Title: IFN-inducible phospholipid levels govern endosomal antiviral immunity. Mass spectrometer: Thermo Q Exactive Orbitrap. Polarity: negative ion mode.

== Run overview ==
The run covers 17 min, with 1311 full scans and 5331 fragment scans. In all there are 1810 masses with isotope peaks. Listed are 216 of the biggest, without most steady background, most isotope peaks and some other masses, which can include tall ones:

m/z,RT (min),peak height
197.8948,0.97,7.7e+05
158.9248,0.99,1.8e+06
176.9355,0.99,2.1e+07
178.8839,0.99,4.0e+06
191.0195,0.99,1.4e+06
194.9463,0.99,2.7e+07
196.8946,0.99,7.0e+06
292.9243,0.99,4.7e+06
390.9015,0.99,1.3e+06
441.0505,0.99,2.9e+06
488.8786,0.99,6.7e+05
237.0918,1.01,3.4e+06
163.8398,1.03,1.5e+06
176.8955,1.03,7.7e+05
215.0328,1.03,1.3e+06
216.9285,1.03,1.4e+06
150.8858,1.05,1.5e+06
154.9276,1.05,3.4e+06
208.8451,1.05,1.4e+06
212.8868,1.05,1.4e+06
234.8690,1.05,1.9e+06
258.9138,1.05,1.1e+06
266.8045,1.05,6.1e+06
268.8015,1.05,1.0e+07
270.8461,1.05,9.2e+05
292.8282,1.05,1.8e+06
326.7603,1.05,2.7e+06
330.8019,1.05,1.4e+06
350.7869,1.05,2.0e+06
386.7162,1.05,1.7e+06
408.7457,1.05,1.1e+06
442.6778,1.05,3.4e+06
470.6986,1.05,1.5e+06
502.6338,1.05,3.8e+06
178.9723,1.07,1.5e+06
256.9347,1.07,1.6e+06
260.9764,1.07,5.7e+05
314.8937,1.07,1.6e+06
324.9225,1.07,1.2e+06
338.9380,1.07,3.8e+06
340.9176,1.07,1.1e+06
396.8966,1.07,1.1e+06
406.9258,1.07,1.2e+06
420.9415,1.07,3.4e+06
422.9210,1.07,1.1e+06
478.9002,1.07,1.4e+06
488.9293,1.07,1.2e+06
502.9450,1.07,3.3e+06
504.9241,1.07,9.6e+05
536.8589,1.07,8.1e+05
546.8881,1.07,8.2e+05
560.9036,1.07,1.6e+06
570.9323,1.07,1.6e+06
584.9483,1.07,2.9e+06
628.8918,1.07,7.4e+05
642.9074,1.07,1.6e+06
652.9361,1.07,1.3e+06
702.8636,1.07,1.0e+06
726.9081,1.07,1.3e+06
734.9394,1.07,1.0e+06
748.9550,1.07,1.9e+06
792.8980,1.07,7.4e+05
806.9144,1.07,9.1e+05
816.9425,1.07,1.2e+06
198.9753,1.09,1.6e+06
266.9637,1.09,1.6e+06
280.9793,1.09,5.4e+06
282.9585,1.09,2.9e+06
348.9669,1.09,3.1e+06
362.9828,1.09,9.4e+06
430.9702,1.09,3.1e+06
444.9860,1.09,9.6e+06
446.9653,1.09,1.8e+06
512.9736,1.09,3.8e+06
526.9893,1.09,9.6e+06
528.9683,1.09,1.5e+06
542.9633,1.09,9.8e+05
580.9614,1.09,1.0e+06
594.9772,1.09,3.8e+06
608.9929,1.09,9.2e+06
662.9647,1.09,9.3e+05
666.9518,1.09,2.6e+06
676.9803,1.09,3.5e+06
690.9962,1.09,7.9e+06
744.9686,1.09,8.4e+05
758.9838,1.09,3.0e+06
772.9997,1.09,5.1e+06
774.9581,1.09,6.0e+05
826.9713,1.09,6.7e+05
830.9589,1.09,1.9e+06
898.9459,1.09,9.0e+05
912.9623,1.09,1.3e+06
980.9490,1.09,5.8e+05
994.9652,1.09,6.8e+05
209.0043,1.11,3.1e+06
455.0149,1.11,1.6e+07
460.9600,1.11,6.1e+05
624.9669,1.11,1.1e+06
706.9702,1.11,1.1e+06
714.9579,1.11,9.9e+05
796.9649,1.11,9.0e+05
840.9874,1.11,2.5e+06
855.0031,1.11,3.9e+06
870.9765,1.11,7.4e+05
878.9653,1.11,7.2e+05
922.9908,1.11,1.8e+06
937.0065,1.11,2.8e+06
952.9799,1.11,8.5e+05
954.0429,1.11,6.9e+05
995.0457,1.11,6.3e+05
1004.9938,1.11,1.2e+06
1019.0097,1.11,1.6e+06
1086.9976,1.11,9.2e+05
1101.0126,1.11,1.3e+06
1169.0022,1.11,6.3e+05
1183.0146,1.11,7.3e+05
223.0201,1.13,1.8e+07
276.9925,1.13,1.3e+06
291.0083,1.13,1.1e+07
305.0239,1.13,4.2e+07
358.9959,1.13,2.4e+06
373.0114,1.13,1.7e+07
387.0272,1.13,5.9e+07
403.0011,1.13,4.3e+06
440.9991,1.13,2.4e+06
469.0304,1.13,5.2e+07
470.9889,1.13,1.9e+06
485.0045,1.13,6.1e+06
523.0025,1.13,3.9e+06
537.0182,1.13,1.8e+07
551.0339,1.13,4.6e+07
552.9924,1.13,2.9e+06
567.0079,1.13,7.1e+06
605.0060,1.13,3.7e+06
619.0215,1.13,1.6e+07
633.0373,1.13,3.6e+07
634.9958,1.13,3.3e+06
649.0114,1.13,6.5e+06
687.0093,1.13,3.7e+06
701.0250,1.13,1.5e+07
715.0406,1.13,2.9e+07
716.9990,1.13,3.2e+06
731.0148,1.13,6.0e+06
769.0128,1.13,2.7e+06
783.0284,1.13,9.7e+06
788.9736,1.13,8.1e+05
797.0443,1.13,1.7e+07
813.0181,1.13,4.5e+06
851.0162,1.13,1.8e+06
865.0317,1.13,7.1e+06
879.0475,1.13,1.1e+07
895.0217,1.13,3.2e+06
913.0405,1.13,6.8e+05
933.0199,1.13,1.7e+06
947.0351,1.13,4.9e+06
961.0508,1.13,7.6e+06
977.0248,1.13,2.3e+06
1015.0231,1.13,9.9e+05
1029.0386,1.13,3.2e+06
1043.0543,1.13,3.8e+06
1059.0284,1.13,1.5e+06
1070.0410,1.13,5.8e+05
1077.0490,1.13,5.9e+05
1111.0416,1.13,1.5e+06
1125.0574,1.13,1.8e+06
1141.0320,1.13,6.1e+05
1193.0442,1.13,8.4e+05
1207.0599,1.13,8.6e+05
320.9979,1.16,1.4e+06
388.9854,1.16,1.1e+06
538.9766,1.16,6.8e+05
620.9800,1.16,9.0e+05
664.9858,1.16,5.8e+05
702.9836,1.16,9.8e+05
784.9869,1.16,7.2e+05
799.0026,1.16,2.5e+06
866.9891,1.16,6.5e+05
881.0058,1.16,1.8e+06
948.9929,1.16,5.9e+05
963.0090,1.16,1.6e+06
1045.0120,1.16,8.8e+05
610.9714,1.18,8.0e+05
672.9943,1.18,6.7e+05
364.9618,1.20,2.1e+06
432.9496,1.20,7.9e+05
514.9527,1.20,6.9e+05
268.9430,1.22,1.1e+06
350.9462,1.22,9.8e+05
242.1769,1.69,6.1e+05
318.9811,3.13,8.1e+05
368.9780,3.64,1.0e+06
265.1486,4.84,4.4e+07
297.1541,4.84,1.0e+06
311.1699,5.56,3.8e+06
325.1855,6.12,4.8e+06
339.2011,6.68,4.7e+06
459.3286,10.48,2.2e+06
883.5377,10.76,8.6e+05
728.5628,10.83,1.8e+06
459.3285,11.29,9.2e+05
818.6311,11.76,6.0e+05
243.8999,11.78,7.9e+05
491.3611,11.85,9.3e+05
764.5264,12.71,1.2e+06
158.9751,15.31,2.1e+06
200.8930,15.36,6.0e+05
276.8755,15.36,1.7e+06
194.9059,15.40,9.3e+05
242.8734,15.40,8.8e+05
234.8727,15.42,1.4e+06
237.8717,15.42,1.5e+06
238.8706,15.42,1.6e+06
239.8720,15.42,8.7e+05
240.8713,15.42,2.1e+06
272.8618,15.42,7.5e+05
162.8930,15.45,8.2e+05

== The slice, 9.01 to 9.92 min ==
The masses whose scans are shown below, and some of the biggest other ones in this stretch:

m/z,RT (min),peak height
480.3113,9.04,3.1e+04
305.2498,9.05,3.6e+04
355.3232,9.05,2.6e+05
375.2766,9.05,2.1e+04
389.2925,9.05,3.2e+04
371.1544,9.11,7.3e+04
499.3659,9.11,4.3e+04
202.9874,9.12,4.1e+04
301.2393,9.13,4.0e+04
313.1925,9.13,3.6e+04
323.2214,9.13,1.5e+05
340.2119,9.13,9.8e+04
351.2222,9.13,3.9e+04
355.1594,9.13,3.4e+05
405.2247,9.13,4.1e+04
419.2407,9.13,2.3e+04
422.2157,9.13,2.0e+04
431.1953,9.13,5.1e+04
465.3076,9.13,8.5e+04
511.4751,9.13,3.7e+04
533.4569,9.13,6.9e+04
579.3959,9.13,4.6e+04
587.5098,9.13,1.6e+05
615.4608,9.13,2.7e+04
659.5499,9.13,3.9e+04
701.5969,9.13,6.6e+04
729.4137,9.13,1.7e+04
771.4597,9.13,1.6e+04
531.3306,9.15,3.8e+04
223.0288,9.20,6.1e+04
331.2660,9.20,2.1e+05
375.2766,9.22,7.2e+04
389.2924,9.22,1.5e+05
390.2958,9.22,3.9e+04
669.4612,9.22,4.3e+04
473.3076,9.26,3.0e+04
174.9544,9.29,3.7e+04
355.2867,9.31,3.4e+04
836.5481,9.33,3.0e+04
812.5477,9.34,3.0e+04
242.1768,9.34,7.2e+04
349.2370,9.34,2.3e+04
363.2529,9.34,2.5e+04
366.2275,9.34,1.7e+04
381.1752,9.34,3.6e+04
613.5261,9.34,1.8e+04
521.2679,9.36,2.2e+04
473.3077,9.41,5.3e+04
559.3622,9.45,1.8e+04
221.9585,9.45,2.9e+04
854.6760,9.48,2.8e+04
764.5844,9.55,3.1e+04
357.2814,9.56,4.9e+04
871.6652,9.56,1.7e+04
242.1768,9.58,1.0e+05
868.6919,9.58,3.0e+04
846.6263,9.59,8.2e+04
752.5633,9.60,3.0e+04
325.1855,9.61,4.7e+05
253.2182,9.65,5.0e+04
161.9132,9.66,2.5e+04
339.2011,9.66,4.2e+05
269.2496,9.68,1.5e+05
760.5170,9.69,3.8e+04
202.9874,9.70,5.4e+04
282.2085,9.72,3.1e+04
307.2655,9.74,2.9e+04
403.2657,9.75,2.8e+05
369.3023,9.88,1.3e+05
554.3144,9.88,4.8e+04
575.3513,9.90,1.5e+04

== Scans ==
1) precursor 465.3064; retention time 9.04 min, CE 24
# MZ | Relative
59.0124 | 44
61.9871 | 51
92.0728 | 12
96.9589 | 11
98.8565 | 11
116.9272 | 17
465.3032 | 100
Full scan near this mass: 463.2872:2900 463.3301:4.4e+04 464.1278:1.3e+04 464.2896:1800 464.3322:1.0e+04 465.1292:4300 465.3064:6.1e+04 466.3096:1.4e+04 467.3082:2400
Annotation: Tentative composition C27H45O4S-.

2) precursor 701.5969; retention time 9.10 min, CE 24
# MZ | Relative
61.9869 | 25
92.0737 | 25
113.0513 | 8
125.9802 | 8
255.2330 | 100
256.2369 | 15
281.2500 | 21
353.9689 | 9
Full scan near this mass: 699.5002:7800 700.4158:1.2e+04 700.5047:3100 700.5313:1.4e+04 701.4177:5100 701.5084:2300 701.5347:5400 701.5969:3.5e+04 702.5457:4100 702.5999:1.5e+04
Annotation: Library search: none. Tentative formulas, best first: C41H81O8-, score 0.30.

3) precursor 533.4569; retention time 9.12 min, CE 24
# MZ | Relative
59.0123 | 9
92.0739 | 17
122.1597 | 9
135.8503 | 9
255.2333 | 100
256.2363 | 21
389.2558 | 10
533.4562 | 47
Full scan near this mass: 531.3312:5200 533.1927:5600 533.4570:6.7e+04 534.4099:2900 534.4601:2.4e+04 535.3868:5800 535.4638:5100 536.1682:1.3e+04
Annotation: Composition C32H62NaO4-; not identified further. This ion alone may not settle the call. Confidence 0.96.
Fragment ions: 533.4562 C32H62NaO4- (precursor) | 255.2333 C16H31O2-

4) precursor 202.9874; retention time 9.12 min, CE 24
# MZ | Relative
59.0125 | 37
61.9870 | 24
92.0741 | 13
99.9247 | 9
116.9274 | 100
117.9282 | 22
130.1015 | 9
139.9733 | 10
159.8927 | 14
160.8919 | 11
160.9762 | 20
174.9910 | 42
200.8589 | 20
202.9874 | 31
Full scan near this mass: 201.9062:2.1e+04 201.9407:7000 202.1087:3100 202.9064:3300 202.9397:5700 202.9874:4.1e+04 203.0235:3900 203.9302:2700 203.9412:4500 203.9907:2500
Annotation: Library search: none. No confident formula. Losses from the precursor: CO to 174.9910, C2H2O to 160.9762.

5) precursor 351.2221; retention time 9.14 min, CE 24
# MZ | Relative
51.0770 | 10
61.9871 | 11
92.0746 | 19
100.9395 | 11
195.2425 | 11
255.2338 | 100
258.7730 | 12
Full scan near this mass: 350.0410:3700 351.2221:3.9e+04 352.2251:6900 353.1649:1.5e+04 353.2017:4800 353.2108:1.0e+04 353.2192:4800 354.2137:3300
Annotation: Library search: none. Tentative formulas, best first: C17H35O5S-, score 0.16.

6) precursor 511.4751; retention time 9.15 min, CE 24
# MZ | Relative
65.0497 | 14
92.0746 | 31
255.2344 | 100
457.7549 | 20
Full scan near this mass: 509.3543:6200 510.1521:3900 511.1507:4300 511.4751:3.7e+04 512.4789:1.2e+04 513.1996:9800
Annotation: Composition C32H63O4-; not identified further. Confidence 0.95.
Fragment ions: 255.2344 C16H31O2-

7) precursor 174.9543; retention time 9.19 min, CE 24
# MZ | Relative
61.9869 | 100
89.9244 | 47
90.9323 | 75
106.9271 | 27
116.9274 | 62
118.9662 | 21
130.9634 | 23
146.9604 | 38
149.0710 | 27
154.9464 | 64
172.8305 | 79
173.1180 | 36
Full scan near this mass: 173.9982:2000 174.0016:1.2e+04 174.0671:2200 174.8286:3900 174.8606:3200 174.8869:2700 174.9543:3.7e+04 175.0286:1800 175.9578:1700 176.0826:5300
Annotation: Likely inorganic or metal-containing ion. Confidence 0.80.

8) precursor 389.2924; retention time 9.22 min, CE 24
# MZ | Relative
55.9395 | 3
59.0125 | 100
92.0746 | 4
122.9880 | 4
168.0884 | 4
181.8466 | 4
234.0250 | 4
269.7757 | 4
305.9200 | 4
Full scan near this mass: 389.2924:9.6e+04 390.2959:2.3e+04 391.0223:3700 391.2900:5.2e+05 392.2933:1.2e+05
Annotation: Tentative composition C21H41O6-.

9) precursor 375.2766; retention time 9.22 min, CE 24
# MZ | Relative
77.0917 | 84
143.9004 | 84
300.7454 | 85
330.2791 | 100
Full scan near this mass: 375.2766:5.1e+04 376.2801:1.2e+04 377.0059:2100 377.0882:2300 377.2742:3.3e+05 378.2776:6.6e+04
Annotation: Tentative composition C20H39O6-. Much of the strong signal is not assigned to this ion.

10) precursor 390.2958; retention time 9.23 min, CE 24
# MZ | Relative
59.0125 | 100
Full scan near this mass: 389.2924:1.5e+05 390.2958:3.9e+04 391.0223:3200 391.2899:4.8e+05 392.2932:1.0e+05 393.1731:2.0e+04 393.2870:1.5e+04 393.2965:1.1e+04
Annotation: Tentative composition C21H41O6-. The selected precursor is its M+1 isotope peak.

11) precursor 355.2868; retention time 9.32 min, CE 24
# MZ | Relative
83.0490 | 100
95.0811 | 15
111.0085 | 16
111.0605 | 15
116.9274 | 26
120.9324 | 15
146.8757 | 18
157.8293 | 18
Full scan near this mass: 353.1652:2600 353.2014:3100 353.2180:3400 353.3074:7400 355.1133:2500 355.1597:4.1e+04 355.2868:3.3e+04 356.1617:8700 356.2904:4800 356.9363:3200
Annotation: Tentative composition C21H39O4-. The spectrum may be mixed.

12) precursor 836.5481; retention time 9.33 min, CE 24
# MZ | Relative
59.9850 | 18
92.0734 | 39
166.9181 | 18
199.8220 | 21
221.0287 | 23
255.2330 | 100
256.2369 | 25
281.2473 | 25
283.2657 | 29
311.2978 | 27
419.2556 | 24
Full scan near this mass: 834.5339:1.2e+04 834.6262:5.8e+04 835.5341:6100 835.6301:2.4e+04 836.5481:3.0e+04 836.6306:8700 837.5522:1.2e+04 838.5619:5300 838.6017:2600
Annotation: Tentatively the lipid PS 40:5 (C46H80NO10P, [M-H]-).

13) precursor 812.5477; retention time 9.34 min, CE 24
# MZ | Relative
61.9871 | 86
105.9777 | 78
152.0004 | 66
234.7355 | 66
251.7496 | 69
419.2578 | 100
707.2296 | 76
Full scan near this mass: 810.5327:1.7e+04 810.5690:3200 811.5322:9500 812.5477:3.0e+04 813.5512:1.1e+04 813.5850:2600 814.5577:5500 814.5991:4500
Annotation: Tentative composition C44H79NO10P-.

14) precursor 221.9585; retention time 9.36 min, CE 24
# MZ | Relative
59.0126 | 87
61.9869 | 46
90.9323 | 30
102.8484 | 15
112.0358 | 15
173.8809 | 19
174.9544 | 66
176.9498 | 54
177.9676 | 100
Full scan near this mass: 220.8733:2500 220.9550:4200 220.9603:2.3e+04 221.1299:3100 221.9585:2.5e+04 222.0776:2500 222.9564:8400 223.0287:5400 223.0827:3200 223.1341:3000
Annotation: Likely inorganic or metal-containing ion. Confidence 0.80.

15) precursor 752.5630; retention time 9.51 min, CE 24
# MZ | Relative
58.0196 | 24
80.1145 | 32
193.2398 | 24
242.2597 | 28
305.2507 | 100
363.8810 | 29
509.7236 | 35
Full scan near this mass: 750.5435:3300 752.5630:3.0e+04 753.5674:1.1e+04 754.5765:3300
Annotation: Tentative composition C43H79NO7P-. Much of the strong signal is not assigned to this ion.

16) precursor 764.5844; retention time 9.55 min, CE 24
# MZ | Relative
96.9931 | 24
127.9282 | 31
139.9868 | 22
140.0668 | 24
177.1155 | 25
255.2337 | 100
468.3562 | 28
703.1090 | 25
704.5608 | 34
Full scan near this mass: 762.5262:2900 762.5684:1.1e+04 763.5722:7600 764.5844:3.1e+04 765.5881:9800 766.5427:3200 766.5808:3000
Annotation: C41H83NO9P-; most likely C39H80NO7P as [M+CH3COO]-. No structure assigned. Confidence 0.74. Class: Glycerophospholipids.
Fragment ions: 704.5608 C39H79NO7P- loss of C2H4O2 | 255.2337 C16H31O2- | 177.1155 C11H15NO-• | 96.9931 C4HO3-

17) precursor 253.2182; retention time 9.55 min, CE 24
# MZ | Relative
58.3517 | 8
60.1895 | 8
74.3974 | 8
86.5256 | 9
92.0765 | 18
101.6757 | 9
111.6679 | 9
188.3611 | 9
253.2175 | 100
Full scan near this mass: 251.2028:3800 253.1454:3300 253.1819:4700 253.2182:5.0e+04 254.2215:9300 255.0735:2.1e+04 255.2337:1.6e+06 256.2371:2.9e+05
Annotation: Tentative composition C16H29O2-. A better scan would help confirm this.

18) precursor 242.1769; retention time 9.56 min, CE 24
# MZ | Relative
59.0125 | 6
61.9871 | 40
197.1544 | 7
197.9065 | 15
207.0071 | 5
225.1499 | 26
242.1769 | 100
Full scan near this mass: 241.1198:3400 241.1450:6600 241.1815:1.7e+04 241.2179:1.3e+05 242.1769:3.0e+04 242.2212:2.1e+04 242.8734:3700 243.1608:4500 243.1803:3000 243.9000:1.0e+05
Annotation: Composition C13H24NO3-; not identified further. A better scan would help confirm this.

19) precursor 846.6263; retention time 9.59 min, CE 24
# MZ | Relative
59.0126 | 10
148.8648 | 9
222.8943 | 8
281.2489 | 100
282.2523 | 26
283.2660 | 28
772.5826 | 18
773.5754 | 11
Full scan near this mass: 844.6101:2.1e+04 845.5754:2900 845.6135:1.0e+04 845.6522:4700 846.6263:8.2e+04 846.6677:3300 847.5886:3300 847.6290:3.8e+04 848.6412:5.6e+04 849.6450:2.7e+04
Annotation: C46H89NO10P-; most likely C44H86NO8P as [M+CH3COO]-. No structure assigned. Confidence 0.92. Class: Glycerophospholipids.
Fragment ions: 773.5754 C46H80NO6P-• | 281.2489 C18H33O2-

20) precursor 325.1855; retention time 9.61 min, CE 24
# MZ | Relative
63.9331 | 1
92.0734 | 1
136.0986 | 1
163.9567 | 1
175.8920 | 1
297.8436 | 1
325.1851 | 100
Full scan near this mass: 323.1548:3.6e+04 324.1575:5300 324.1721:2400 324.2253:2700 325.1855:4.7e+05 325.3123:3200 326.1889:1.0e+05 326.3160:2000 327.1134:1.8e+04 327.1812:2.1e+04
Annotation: Composition C18H29O3S-; not identified further. A better scan would help confirm this.

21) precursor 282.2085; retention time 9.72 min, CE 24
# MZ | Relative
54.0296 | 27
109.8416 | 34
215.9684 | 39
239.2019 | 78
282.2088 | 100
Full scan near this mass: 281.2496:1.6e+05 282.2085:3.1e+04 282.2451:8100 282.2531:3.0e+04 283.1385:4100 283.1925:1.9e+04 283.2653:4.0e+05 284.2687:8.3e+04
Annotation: Tentative composition C16H28NO3-. The spectrum may be mixed.

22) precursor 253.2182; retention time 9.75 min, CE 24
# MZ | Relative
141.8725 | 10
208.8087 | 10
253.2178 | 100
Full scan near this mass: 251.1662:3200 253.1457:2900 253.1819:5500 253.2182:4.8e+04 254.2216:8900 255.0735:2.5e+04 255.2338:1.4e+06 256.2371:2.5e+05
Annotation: Tentative composition C16H29O2-. A better scan would help confirm this.

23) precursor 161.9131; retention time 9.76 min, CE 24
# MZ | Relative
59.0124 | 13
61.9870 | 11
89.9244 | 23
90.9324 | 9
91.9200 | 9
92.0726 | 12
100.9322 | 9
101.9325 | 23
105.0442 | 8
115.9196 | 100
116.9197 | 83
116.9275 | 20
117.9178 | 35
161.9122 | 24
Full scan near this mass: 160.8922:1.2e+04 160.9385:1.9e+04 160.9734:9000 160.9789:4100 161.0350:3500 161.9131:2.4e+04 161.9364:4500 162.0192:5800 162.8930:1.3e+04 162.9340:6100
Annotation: Likely inorganic or metal-containing ion. Confidence 0.80.

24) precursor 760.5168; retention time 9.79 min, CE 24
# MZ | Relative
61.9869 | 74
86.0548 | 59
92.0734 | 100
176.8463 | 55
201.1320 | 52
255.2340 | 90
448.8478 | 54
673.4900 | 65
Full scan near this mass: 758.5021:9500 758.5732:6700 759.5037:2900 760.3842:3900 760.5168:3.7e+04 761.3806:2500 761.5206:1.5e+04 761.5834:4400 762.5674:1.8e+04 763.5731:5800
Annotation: Tentative composition C40H75NO10P-. Much of the strong signal is not assigned to this ion.

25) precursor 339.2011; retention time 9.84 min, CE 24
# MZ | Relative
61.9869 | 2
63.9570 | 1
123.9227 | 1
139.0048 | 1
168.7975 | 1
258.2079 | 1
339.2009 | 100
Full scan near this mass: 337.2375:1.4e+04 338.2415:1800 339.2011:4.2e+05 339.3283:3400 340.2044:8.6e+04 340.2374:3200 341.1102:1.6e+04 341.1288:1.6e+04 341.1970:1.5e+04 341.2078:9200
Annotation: Tentative composition C19H31O3S-. A better scan would help confirm this.

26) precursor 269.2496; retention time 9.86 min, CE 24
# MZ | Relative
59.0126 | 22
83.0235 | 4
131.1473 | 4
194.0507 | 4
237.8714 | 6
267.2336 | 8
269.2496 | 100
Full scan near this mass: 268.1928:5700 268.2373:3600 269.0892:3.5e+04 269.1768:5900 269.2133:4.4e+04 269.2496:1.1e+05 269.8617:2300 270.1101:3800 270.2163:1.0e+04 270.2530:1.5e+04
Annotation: C17H33O2-; most likely C17H34O2 as [M-H]-. No structure assigned.

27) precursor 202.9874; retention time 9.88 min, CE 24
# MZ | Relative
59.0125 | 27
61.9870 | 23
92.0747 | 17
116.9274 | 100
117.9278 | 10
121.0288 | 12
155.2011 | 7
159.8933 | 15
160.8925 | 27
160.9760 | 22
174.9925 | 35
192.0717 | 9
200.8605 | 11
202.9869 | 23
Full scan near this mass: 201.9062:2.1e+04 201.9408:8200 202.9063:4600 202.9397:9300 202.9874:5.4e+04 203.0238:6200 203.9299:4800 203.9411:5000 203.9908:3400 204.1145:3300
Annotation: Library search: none. No confident formula. Losses from the precursor: CO to 174.9925, C2H2O to 160.9760.

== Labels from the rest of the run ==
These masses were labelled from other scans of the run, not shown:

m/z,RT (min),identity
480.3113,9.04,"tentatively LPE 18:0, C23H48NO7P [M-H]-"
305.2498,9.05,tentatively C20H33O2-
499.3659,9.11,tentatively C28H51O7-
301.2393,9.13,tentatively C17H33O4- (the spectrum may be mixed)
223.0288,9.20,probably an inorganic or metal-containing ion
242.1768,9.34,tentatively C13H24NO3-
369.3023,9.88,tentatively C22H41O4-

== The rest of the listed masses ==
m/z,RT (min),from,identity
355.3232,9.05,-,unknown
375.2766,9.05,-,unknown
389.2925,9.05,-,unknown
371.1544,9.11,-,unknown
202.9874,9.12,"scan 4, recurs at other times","unknown (perhaps background, or a peak's tail)"
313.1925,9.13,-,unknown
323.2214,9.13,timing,probably [M-H+HCOONa]- of the molecule that gives 301.2393 (tentatively C16H32O2)
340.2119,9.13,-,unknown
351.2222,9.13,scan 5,unknown
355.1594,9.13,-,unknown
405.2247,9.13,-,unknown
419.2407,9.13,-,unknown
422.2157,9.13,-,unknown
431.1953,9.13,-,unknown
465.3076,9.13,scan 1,tentatively C27H45O4S-
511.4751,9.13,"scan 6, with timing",probably [2M-H]- of the molecule that gives 301.2393 (tentatively C16H32O2)
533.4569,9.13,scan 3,probably C32H62NaO4-
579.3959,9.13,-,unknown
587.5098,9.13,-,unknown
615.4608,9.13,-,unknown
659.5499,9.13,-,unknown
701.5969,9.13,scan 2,unknown
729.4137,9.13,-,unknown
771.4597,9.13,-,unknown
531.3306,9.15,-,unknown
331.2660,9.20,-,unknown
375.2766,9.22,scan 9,tentatively C20H39O6- (the spectrum may be mixed)
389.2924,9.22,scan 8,tentatively C21H41O6-
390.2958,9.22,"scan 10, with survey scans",probably an isotope peak of 389.2924
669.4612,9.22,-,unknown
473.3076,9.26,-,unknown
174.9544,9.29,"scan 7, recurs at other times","probably an inorganic or metal-containing ion (perhaps background, or a peak's tail)"
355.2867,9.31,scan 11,tentatively C21H39O4- (the spectrum may be mixed)
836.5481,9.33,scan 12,"tentatively PS 40:5, C46H80NO10P [M-H]-"
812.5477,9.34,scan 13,tentatively C44H79NO10P-
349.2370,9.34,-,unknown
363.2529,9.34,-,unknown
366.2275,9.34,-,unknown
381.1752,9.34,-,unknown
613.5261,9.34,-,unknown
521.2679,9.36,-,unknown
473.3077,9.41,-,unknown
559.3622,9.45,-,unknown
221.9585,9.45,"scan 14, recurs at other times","probably an inorganic or metal-containing ion (perhaps background, or a peak's tail)"
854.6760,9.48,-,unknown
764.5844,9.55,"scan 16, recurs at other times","probably C39H80NO7P [M+CH3COO]- (perhaps background, or a peak's tail)"
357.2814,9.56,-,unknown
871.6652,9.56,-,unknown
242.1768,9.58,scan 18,probably C13H24NO3-
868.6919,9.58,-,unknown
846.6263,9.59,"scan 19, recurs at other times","probably C44H86NO8P [M+CH3COO]- (perhaps background, or a peak's tail)"
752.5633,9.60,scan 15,tentatively C43H79NO7P- (the spectrum may be mixed)
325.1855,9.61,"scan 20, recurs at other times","probably C18H29O3S- (perhaps background, or a peak's tail)"
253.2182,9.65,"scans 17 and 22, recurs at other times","tentatively C16H29O2- (perhaps background, or a peak's tail)"
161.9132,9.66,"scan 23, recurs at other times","probably an inorganic or metal-containing ion (perhaps background, or a peak's tail)"
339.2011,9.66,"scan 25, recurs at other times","tentatively C19H31O3S- (perhaps background, or a peak's tail)"
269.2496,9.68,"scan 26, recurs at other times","probably C17H34O2 [M-H]- (perhaps background, or a peak's tail)"
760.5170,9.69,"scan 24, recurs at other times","tentatively C40H75NO10P- (the spectrum may be mixed) (perhaps background, or a peak's tail)"
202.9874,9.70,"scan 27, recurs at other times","unknown (perhaps background, or a peak's tail)"
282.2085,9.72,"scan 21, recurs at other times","tentatively C16H28NO3- (the spectrum may be mixed) (perhaps background, or a peak's tail)"
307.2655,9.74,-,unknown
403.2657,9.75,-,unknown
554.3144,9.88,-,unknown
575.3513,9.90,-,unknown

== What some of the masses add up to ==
- At 9.13 min, 3 masses probably come from one molecule, C16H32O2: 301.2393 [M+HCOO]-, 323.2214 [M-H+HCOONa]- and 511.4751 [2M-H]-.